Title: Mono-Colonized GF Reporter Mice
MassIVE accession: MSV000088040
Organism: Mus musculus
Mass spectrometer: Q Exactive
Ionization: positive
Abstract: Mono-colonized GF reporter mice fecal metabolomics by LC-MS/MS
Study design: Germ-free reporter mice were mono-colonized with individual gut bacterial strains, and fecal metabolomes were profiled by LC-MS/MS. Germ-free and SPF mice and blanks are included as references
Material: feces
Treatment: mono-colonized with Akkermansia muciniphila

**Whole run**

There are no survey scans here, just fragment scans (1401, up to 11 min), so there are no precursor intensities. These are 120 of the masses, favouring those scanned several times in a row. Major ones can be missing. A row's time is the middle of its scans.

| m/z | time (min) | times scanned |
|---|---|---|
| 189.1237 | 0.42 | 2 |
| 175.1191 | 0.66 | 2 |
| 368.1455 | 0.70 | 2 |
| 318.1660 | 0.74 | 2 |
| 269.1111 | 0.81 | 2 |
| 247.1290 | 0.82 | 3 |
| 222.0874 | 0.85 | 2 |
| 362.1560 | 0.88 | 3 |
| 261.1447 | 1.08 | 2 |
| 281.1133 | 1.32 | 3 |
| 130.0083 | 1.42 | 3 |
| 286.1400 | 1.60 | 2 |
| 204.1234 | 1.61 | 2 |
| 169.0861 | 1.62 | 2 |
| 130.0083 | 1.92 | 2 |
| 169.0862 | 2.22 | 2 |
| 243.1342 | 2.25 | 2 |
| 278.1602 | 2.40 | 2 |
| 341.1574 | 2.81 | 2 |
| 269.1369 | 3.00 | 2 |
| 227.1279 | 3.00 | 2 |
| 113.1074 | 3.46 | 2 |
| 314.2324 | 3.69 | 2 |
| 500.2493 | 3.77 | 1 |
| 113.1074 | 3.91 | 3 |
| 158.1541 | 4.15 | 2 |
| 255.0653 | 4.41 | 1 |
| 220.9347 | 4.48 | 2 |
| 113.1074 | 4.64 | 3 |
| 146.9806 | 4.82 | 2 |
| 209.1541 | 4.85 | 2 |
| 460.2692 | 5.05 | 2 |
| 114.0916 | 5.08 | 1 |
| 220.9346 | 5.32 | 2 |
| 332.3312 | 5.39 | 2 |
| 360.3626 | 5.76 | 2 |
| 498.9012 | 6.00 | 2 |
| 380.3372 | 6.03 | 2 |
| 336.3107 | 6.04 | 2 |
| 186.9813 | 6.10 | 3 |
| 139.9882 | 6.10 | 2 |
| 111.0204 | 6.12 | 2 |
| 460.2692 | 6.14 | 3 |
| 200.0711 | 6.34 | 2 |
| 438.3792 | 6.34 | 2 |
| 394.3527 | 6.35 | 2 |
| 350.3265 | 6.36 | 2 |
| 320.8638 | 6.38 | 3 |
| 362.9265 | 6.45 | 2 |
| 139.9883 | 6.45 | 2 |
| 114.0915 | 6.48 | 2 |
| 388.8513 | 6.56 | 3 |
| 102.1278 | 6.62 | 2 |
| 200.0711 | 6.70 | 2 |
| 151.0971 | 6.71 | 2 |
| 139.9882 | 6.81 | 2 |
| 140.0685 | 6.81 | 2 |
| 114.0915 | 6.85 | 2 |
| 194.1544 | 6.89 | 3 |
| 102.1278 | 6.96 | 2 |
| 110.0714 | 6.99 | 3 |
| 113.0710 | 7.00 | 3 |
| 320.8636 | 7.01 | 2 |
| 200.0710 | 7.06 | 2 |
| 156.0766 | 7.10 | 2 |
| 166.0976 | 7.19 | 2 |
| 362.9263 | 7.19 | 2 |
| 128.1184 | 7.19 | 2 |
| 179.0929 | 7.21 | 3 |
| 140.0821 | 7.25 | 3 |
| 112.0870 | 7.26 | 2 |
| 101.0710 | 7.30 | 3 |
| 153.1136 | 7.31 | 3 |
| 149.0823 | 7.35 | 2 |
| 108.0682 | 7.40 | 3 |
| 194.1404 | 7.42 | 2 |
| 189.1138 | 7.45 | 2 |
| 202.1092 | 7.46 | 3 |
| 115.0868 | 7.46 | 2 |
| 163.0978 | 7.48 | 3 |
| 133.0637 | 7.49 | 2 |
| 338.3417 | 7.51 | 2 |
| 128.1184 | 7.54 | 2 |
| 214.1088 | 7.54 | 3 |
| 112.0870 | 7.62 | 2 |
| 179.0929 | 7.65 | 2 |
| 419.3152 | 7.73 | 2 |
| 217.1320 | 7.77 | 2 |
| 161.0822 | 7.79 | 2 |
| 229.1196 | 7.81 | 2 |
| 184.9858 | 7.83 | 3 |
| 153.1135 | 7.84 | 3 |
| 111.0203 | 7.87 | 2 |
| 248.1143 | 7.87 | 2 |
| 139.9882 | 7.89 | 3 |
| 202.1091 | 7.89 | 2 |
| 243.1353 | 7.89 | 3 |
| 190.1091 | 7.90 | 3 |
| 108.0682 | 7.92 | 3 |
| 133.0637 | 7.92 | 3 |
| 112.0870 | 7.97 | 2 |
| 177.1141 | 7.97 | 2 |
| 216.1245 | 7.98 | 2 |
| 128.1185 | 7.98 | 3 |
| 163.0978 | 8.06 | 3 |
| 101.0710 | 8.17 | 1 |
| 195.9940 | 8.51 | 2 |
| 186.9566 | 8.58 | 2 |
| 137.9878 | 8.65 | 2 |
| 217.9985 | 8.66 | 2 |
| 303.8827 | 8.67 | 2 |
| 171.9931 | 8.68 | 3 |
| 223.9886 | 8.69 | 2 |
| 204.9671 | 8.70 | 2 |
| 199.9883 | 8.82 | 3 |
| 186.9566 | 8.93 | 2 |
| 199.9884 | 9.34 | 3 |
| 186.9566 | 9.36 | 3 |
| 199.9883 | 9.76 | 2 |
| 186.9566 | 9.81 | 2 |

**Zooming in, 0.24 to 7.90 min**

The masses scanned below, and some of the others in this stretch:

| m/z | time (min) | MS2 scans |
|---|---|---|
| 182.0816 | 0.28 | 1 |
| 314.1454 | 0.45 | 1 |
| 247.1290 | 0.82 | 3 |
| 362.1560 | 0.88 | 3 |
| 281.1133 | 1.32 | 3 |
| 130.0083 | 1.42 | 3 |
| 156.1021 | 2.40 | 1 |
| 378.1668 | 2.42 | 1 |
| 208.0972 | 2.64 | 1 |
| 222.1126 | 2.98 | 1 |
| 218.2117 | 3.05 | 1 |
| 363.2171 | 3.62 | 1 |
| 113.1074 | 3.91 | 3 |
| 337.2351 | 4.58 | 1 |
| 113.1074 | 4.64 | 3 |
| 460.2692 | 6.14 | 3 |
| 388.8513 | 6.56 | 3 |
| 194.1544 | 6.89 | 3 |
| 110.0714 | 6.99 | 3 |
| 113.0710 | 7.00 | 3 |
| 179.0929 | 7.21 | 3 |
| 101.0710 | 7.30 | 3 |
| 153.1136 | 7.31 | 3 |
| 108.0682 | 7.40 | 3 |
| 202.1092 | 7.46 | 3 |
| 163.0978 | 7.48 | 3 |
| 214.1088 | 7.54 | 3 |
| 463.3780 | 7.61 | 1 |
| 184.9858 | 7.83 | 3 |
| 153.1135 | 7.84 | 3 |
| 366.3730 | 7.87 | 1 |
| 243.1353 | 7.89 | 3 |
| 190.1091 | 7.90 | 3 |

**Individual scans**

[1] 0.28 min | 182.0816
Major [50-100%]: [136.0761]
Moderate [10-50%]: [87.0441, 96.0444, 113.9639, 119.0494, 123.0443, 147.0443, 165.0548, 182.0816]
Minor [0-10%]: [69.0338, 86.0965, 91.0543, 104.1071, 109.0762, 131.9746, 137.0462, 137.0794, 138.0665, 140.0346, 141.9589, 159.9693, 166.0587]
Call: The ion is C9H12NO3+. (p = 1.00).
Fragment ions:
  182.0816 = C9H12NO3+ precursor
  165.0548 = C9H9O3+ loss of NH3
  147.0443 = C9H7O2+ loss of H2O + NH3
  140.0346 = C6H6NO3+ loss of C3H6
  136.0761 = C8H10NO+ loss of CH2O2
  123.0443 = C7H7O2+ loss of C2H5NO
  119.0494 = C8H7O+ loss of CH5NO2
  96.0444 = C5H6NO+ loss of C4H6O2
  91.0543 = C7H7+ loss of C2H5NO3
  87.0441 = C4H7O2+ loss of C5H5NO
  69.0338 = C4H5O+

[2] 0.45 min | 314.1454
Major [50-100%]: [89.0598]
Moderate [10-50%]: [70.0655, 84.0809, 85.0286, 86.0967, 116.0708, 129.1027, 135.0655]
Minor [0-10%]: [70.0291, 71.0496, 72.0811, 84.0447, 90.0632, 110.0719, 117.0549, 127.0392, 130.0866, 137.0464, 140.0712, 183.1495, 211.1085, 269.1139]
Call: The ion is C11H24NO9+. (p = 0.98).
Fragment ions:
  135.0655 = C5H11O4+
  127.0392 = C6H7O3+
  117.0549 = C5H9O3+
  89.0598 = C4H9O2+
  85.0286 = C4H5O2+
  71.0496 = C4H7O+

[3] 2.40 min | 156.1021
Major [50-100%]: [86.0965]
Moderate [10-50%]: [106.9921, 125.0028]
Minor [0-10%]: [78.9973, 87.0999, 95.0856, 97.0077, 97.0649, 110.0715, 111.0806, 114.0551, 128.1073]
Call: The ion is C8H14NO2+. (p = 1.00).
Fragment ions:
  128.1073 = C7H14NO+ loss of CO
  86.0965 = C5H12N+ loss of C3H2O2
Ranked candidates for C8H13NO2 [M+H]+:
  4-butyl-2-methyl-4H-1,3-oxazol-5-one, CCCCC1N=C(C)OC1=O (0.06)
  2-methyl-4-(2-methylpropyl)-4H-1,3-oxazol-5-one, CC1=NC(CC(C)C)C(=O)O1 (0.04)
  not listed (0.90)

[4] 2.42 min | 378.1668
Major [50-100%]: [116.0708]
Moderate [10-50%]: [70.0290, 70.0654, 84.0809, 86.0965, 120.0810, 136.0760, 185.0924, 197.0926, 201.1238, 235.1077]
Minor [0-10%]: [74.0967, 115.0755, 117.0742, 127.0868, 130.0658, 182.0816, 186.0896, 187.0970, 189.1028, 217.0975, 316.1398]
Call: Ion C18H24N3O6+, likely [M+H]+ of C18H23N3O6; structure open. (p = 0.97).
Fragment ions:
  235.1077 = C12H15N2O3+
  217.0975 = C12H13N2O2+
  201.1238 = C9H17N2O3+
  197.0926 = C9H13N2O3+
  189.1028 = C11H13N2O+
  187.0970 = C9H15O4+
  185.0924 = C8H13N2O3+
  182.0816 = C9H12NO3+
  136.0760 = C8H10NO+
  130.0658 = C9H8N+
  127.0868 = C6H11N2O+
  120.0810 = C8H10N+
  116.0708 = C5H10NO2+
  115.0755 = C6H11O2+
  86.0965 = C5H12N+
  84.0809 = C5H10N+
  74.0967 = C4H12N+
  70.0654 = C4H8N+
  70.0290 = C3H4NO+
Ranked candidates for C18H23N3O6 [M+H]+:
  Asp-Phe-Pro, NC(CC(=O)O)C(=O)NC(Cc1ccccc1)C(=O)N1CCCC1C(=O)O (0.43)
  not listed (0.57)

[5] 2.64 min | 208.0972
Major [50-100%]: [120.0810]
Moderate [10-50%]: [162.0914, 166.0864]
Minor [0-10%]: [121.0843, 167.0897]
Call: C11H13NO3, seen as [M+H]+. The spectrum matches N-acetylphenylalanine, c1ccccc1CC(NC(C)=O)C(=O)O (MSI level 2). Compound class: Carboxylic acids and derivatives.
Fragment ions:
  166.0864 = C9H12NO2+ loss of C2H2O
  162.0914 = C10H12NO+ loss of CH2O2
  120.0810 = C8H10N+ phenylalanine immonium

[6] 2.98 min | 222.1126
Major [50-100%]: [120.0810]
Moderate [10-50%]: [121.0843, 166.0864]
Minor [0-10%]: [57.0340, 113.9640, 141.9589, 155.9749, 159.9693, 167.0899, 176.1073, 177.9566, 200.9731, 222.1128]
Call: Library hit: CCC(=O)NC(Cc1ccccc1)C(=O)O; C12H15NO3; [M+H]+.
Fragment ions:
  222.1128 = C12H16NO3+ precursor
  176.1073 = C11H14NO+ loss of CH2O2
  166.0864 = C9H12NO2+ (piece *NC(Cc1ccccc1)C(=O)O)
  120.0810 = C8H10N+ phenylalanine immonium
  57.0340 = C3H5O+

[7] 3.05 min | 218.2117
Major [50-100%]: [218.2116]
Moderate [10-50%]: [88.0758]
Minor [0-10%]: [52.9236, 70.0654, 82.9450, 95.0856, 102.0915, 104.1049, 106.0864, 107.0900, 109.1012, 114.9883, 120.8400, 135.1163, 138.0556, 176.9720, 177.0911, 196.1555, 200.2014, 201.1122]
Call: The ion is C12H28NO2+. (p = 1.00). Likely class: Fatty Acyls.
Fragment ions:
  218.2116 = C12H28NO2+ precursor
  200.2014 = C12H26NO+ loss of H2O
  109.1012 = C8H13+
  95.0856 = C7H11+

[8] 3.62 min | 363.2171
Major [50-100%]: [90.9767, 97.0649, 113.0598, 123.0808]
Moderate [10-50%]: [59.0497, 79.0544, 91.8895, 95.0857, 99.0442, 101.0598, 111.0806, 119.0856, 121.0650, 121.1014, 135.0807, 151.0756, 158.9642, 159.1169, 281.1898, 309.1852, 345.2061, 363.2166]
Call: Ion C21H31O5+, likely [M+H]+ of C21H30O5; structure open. (p = 0.92). Likely class: Steroids and steroid derivatives.
Fragment ions:
  363.2166 = C21H31O5+ precursor
  345.2061 = C21H29O4+ loss of H2O
  309.1852 = C21H25O2+ loss of 3 H2O
  281.1898 = C20H25O+
  159.1169 = C12H15+
  151.0756 = C9H11O2+
  135.0807 = C9H11O+
  123.0808 = C8H11O+
  121.1014 = C9H13+
  121.0650 = C8H9O+
  119.0856 = C9H11+
  113.0598 = C6H9O2+
  111.0806 = C7H11O+
  101.0598 = C5H9O2+
  99.0442 = C5H7O2+
  97.0649 = C6H9O+
  95.0857 = C7H11+
  79.0544 = C6H7+
  59.0497 = C3H7O+
Ranked candidates for C21H30O5 [M+H]+:
  CC12CCC(=O)C=C1CCC1C2C(O)CC2(C)C(C(O)C(=O)O)CCC12 (0.09)
  CC12CCC3C(CCC4=CC(=O)CC(O)C43C)C1CCC2C(=O)C(O)O (0.08)
  CC12CCC(=O)C=C1CCC1C2C(=O)CC2(C)C1CCC2(O)C(O)CO (0.08)
  CC12CCC(=O)C=C1CCC1C2CCC2(C)C(C(=O)C(O)(O)O)CCC12 (0.07)
  not listed (0.68)

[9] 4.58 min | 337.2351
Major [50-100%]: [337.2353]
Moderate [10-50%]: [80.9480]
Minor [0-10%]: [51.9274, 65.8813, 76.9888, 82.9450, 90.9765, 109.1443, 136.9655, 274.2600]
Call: The ion is C18H34NaO4+. Another ion of the same compound would help confirm this.

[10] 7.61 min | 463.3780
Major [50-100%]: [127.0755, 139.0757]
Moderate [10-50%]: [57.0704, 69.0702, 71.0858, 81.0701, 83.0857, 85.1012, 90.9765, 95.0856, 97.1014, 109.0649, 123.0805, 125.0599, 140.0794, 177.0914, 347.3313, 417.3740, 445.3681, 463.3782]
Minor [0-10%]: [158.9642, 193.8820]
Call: The ion is C29H51O4+. (p = 0.98).
Fragment ions:
  463.3782 = C29H51O4+ precursor
  445.3681 = C29H49O3+ loss of H2O
  417.3740 = C28H49O2+ loss of CH2O2
  347.3313 = C24H43O+
  177.0914 = C11H13O2+
  139.0757 = C8H11O2+
  127.0755 = C7H11O2+
  125.0599 = C7H9O2+
  123.0805 = C8H11O+
  109.0649 = C7H9O+
  97.1014 = C7H13+
  95.0856 = C7H11+
  85.1012 = C6H13+
  83.0857 = C6H11+
  81.0701 = C6H9+
  71.0858 = C5H11+
  69.0702 = C5H9+
  57.0704 = C4H9+

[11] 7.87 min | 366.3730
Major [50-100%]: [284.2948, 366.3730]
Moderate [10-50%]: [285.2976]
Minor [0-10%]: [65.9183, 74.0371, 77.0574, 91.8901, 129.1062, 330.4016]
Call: The ion is C24H48NO+. (p = 0.94).
Fragment ions:
  366.3730 = C24H48NO+ precursor
  284.2948 = C18H38NO+ loss of C6H10
Ranked candidates for C24H47NO [M+H]+:
  N-cyclohexyloctadecanamide, CCCCCCCCCCCCCCCCCC(=O)NC1CCCCC1 (0.17)
  N-cyclohexyl-7-ethyl-2-pentylundecanamide, CCCCCC(CCCCC(CC)CCCC)C(=O)NC1CCCCC1 (0.04)
  not listed (0.79)

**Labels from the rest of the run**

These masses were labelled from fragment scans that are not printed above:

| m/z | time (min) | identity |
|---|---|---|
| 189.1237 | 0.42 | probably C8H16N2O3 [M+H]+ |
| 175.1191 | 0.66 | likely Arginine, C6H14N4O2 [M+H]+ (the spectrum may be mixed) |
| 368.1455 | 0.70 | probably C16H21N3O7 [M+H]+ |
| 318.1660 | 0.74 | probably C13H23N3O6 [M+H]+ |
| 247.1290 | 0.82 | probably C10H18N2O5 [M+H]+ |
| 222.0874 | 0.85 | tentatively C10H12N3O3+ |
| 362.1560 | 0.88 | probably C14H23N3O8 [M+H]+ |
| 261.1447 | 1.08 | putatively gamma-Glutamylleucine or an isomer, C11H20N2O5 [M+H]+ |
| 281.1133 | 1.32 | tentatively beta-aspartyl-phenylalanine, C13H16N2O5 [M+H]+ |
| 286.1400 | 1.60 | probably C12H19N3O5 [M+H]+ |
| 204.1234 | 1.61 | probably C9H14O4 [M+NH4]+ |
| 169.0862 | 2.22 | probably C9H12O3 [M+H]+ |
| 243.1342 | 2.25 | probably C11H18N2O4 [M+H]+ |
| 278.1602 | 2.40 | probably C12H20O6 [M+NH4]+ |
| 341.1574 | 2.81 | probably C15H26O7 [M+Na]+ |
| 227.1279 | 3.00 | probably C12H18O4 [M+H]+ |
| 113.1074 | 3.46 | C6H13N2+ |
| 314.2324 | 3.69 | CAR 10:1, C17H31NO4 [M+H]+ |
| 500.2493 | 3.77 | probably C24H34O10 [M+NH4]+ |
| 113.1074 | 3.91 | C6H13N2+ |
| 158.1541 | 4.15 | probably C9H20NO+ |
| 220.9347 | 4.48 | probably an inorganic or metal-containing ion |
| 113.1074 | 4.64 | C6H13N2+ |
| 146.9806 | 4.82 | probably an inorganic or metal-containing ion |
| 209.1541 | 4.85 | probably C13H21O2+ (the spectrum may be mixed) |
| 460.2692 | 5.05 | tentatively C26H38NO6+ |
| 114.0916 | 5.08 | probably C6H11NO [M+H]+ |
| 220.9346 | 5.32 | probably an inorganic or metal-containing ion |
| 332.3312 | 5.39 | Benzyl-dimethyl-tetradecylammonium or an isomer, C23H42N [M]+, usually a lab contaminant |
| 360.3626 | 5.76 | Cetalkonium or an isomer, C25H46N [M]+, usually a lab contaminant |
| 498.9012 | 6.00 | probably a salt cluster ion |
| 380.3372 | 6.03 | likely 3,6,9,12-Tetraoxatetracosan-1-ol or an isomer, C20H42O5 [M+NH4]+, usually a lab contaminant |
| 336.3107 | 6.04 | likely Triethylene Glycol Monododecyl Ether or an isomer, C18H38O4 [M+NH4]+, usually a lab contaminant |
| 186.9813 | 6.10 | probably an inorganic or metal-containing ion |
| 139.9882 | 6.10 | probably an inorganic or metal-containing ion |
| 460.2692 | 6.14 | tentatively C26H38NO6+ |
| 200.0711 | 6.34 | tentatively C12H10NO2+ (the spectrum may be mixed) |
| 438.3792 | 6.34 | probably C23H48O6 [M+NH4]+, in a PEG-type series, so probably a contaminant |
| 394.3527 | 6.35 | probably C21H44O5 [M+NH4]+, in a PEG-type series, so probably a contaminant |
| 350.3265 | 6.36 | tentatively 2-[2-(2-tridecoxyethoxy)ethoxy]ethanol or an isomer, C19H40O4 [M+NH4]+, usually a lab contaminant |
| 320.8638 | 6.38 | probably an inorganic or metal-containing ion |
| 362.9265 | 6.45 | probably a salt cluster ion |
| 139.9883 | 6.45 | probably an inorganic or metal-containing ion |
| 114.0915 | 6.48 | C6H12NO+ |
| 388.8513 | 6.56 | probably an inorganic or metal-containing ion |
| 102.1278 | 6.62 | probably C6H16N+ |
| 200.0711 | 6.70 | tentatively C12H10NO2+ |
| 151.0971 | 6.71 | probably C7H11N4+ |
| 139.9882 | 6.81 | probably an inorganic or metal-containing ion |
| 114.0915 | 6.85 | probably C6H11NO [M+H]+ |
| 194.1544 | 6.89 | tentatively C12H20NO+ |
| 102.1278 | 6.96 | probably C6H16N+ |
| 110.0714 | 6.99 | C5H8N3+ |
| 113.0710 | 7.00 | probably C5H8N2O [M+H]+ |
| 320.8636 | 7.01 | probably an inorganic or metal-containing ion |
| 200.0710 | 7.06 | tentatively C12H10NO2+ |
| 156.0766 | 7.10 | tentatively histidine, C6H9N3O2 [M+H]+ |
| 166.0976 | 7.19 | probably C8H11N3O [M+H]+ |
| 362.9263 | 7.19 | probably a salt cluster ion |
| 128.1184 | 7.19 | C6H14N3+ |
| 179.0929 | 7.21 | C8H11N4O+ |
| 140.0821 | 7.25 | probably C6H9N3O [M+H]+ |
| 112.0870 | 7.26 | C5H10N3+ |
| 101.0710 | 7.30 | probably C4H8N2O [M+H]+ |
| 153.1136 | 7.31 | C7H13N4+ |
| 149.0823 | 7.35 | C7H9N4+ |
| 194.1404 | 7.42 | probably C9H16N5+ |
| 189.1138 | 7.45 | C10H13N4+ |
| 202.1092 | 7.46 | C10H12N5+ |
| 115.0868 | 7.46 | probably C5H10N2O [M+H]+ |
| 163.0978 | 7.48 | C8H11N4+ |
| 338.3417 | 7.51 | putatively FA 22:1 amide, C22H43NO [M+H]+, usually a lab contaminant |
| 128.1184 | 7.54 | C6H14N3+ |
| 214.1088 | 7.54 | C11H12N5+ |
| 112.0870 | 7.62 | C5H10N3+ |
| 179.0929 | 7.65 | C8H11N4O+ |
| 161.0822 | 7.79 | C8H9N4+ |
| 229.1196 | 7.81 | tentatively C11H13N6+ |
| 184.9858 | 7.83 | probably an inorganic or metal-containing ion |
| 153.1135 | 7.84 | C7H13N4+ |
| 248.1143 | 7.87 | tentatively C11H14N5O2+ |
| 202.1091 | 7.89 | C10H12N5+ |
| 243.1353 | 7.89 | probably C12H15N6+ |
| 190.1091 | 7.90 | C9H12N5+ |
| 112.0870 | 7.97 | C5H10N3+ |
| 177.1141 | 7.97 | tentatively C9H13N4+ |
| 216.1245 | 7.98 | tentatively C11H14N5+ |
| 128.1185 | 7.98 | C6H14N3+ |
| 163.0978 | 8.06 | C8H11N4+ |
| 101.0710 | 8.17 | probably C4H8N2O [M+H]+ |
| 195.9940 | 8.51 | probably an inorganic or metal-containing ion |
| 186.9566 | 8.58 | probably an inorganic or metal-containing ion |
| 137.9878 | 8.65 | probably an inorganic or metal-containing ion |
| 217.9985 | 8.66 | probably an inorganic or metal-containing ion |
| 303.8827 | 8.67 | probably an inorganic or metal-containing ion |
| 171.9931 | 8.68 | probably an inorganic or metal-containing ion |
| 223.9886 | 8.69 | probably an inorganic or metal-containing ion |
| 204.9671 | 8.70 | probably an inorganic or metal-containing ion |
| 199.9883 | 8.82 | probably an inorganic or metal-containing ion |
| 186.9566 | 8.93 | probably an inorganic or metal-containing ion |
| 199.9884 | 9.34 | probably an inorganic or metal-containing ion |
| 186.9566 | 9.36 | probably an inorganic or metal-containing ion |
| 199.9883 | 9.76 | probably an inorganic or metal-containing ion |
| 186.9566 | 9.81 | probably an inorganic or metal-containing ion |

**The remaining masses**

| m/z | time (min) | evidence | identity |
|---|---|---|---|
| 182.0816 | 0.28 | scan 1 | C9H12NO3+ |
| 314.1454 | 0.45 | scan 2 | C11H24NO9+ |
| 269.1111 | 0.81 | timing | probably [M+Na]+ of the molecule that gives 247.1290 (C10H18N2O5) |
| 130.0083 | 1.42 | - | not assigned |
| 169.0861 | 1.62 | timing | probably [M+H-H2O]+ of the molecule that gives 204.1234 (C9H14O4) |
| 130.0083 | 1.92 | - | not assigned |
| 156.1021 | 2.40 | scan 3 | C8H14NO2+ |
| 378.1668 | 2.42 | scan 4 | probably C18H23N3O6 [M+H]+ |
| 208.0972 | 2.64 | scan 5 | putatively N-acetylphenylalanine, C11H13NO3 [M+H]+ |
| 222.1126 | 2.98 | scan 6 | putatively CCC(=O)NC(Cc1ccccc1)C(=O)O, C12H15NO3 [M+H]+ |
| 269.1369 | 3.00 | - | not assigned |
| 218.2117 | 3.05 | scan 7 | C12H28NO2+ |
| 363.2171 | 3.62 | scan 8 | probably C21H30O5 [M+H]+ |
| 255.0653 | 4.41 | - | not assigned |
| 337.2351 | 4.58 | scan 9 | probably C18H34NaO4+ |
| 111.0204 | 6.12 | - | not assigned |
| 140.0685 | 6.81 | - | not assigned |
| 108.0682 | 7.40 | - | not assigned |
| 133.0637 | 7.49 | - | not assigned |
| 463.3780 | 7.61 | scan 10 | C29H51O4+ |
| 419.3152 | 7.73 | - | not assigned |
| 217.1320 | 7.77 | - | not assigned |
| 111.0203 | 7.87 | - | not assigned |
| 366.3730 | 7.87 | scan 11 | C24H48NO+ |
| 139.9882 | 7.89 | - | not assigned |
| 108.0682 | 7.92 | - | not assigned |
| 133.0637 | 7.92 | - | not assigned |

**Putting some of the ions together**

- At 0.82 min, 2 masses probably come from one molecule, C10H18N2O5: 247.1290 [M+H]+ and 269.1111 [M+Na]+.
- At 1.61 min, 2 masses probably come from one molecule, C9H14O4: 204.1234 [M+NH4]+ and 169.0861 [M+H-H2O]+.